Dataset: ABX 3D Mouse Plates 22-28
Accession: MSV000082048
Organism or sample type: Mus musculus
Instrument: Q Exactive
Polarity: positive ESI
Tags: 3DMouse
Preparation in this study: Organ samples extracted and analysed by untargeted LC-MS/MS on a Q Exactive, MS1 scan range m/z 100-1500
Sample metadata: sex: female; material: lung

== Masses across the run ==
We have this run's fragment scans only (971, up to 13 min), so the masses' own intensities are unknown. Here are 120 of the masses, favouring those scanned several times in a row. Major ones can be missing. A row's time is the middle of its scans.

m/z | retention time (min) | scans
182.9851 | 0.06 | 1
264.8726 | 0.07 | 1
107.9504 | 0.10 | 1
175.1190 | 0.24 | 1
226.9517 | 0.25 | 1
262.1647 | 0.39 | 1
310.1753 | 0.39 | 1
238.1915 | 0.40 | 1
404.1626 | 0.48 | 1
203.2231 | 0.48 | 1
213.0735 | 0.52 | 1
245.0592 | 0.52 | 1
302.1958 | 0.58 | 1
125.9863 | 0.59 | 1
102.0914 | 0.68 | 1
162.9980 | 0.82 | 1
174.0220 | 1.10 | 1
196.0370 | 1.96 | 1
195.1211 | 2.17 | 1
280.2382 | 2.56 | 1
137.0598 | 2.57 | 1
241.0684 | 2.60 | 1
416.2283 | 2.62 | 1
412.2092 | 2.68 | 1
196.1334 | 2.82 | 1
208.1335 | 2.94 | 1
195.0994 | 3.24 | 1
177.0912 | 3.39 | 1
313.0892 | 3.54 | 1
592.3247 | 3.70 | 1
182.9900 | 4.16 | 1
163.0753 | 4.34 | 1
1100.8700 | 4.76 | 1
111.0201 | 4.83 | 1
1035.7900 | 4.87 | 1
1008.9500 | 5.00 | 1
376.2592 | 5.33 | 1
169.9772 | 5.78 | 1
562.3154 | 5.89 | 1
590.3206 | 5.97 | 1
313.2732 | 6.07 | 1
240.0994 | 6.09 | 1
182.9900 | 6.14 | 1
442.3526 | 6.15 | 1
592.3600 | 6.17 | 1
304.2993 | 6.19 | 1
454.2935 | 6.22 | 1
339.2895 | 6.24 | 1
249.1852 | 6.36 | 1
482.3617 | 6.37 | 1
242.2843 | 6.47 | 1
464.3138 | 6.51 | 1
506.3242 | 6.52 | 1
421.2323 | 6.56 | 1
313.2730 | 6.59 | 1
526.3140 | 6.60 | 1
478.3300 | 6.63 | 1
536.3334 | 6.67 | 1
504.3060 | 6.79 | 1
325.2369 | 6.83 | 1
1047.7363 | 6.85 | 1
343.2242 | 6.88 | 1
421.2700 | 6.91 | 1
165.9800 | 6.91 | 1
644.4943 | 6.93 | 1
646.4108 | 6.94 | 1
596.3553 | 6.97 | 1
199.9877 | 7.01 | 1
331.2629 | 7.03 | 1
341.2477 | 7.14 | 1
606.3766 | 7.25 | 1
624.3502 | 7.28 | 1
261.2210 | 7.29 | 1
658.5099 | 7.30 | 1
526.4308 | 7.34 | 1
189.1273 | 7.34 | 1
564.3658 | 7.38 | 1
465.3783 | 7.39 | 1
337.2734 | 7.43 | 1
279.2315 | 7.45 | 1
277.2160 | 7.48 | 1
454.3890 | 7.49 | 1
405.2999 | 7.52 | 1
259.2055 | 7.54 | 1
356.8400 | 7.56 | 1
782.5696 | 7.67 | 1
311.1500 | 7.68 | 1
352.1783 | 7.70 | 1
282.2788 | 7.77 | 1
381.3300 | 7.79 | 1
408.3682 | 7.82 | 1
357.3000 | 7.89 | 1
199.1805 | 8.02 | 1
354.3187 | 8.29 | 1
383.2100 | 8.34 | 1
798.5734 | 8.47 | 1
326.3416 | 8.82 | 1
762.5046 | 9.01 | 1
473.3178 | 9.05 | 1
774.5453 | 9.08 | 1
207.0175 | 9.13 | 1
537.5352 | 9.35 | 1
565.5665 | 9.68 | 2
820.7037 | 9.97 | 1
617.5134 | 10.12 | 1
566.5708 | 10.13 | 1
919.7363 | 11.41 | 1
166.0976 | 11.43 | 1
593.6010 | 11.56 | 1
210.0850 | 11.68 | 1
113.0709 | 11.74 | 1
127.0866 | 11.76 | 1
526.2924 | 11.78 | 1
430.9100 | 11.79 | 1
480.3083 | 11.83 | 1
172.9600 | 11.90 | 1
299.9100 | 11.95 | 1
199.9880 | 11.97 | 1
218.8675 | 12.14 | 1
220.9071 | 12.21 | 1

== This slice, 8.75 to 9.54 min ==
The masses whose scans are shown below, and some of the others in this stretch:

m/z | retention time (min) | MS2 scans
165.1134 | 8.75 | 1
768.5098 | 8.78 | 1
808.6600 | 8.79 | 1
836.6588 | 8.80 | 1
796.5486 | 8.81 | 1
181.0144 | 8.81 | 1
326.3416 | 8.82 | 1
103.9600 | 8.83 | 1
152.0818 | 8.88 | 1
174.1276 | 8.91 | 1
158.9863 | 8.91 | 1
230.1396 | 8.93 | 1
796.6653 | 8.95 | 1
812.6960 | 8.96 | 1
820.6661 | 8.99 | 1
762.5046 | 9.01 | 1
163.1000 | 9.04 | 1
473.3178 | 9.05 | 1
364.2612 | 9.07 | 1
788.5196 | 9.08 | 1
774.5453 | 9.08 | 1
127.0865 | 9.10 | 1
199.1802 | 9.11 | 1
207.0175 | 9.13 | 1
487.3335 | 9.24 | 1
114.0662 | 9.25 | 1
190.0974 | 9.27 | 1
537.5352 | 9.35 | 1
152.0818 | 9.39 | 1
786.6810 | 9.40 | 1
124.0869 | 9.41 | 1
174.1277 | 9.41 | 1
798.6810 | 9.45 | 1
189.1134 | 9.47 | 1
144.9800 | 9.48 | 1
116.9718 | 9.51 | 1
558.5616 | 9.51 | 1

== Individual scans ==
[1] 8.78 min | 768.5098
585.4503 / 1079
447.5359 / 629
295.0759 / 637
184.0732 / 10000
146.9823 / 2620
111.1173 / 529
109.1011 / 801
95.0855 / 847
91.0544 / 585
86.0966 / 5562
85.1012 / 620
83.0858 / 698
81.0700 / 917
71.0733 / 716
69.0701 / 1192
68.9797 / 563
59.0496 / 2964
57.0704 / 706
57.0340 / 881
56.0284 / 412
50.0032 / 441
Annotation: Small ions: 111.1173 C8H15+, 109.1011 C8H13+, 95.0855 C7H11+, 91.0544 C7H7+, 86.0966 C5H12N+, 85.1012 C6H13+, 83.0858 C6H11+, 81.0700 C6H9+, 69.0701 C5H9+, 59.0496 C3H7O+, 57.0704 C4H9+, 57.0340 C3H5O+. No confident formula. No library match.

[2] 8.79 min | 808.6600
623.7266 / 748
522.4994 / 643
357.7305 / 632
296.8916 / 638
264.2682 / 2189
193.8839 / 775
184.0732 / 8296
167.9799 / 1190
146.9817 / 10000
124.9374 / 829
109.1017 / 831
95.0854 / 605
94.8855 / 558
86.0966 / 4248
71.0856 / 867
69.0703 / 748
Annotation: Small ions: 109.1017 C8H13+, 95.0854 C7H11+, 86.0966 C5H12N+, 71.0856 C5H11+, 69.0703 C5H9+. No confident formula. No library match.

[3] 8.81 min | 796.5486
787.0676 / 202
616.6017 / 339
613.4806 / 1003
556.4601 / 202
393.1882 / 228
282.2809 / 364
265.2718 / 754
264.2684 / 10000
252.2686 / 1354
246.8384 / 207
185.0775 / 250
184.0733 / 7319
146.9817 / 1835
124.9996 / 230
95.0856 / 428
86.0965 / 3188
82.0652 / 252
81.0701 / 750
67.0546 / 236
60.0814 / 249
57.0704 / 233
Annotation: Likely formula C44H78NO9P ([M+H]+, ion C44H79NO9P+). A better scan would help confirm this. Estimated probability 0.80.
Peak formulas, by exact mass:
  m/z 81.0701 C6H9+
  m/z 86.0965 C5H12N+
  m/z 95.0856 C7H11+
  m/z 184.0733 C5H15NO4P+
  m/z 252.2686 C17H34N+
  m/z 264.2684 C18H34N+
  m/z 613.4806 C32H70O8P+

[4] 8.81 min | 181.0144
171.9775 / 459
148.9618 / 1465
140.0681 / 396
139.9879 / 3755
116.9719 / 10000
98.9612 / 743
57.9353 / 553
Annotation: Reads as inorganic or metal-containing ion. Estimated probability 0.80.

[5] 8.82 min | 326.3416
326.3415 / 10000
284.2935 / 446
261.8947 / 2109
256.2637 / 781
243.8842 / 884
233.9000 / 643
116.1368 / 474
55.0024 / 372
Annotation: Tentative composition C21H44NO+.

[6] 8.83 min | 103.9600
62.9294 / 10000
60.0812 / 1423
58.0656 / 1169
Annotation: Reads as inorganic or metal-containing ion. Estimated probability 0.80.

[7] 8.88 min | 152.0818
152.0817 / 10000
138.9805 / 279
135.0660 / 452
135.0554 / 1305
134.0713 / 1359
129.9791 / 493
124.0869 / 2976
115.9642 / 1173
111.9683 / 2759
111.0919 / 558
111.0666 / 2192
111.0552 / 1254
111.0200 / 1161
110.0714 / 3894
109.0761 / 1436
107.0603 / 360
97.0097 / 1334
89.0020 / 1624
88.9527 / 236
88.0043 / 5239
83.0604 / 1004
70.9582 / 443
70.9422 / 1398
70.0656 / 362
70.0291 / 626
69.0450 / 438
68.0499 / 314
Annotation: Tentative composition C7H10N3O+.

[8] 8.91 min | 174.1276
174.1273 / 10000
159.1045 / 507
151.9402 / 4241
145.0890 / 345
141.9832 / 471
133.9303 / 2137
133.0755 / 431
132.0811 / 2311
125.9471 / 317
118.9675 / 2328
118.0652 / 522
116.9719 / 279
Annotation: Composition C12H16N+; not identified further. A better scan would help confirm this.

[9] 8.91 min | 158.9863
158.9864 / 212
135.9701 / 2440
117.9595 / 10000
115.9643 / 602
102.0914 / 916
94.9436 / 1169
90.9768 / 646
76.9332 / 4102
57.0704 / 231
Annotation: Reads as inorganic or metal-containing ion. Estimated probability 0.80.

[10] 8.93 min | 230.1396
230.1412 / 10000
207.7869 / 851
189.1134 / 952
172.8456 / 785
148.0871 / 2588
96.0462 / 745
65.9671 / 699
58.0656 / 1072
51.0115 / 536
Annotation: Composition C12H16N5+; not identified further. A better scan would help confirm this. Estimated probability 0.95.
Peak formulas, by exact mass:
  m/z 58.0656 C3H8N+
  m/z 148.0871 C8H10N3+
  m/z 189.1134 C10H13N4+
  m/z 230.1412 precursor

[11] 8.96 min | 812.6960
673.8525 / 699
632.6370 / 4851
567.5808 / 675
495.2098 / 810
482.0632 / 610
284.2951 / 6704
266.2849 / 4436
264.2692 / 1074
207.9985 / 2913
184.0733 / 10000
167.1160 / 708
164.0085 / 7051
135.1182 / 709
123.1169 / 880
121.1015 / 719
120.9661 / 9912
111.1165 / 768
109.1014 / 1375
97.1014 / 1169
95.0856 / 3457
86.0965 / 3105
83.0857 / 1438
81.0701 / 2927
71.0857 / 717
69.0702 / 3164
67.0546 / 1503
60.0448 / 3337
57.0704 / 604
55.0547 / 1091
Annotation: Small ions: 123.1169 C9H15+, 121.1015 C9H13+, 111.1165 C8H15+, 109.1014 C8H13+, 97.1014 C7H13+, 95.0856 C7H11+, 86.0965 C5H12N+, 83.0857 C6H11+, 81.0701 C6H9+, 71.0857 C5H11+, 69.0702 C5H9+, 67.0546 C5H7+, 60.0448 C2H6NO+, 57.0704 C4H9+, 55.0547 C4H7+. No confident formula. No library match.

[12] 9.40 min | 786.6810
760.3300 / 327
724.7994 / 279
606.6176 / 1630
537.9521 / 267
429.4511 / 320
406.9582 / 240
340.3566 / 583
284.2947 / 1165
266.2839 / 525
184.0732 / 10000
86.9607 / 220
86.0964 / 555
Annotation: HexCer 40:0;O2, C46H91NO8, [M+H]+ (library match).
Peak formulas, by exact mass:
  m/z 266.2839 C18H36N+
  m/z 284.2947 C18H38NO+
  m/z 340.3566 C22H46NO+
  m/z 606.6176 C40H80NO2+

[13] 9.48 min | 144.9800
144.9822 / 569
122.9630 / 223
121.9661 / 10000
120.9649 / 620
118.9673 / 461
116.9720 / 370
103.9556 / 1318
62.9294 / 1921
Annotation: Reads as inorganic or metal-containing ion. Estimated probability 0.80.

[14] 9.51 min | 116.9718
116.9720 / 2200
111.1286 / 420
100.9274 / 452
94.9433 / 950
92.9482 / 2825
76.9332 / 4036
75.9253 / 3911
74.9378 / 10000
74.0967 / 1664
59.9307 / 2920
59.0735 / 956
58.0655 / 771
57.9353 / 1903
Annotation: Reads as inorganic or metal-containing ion. Estimated probability 0.80.

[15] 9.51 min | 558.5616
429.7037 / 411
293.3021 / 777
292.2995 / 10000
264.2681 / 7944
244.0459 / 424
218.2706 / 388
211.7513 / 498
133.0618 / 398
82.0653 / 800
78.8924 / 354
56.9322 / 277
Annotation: Tentative composition C38H72NO+. A better scan would help confirm this. Estimated probability 0.83.
Peak formulas, by exact mass:
  m/z 82.0653 C5H8N+
  m/z 264.2681 C18H34N+
  m/z 292.2995 C20H38N+

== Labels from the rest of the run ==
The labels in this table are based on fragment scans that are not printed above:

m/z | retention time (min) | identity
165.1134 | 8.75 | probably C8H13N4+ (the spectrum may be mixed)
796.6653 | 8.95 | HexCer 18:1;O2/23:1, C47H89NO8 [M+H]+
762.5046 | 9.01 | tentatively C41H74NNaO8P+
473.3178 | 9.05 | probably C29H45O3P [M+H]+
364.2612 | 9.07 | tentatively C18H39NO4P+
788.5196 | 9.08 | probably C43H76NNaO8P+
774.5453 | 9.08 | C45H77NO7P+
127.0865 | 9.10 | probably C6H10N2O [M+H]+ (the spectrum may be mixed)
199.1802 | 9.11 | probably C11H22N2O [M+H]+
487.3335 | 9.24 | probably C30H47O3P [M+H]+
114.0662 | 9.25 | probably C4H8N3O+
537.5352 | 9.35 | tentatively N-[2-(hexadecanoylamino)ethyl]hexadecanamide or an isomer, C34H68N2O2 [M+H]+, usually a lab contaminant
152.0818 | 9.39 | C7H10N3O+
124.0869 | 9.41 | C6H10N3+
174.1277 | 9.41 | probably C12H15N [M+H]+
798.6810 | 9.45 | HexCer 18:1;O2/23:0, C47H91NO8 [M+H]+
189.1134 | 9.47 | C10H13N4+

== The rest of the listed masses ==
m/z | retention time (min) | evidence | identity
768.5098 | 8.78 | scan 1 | no label
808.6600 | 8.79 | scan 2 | no label
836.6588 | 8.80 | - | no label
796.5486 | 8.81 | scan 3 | probably C44H78NO9P [M+H]+
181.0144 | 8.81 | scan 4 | probably an inorganic or metal-containing ion
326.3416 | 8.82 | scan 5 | tentatively C21H44NO+
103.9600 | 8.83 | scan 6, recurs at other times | probably an inorganic or metal-containing ion (perhaps background, or a peak's tail)
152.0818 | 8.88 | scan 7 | tentatively C7H10N3O+
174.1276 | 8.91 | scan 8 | probably C12H16N+
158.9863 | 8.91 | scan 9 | probably an inorganic or metal-containing ion
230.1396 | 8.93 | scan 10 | probably C12H16N5+
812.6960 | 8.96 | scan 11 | no label
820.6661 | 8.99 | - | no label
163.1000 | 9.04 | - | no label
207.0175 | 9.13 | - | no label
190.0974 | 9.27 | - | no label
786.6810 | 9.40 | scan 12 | putatively HexCer 40:0;O2, C46H91NO8 [M+H]+
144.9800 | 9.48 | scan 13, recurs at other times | probably an inorganic or metal-containing ion (perhaps background, or a peak's tail)
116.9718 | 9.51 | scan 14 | probably an inorganic or metal-containing ion
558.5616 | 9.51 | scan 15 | tentatively C38H72NO+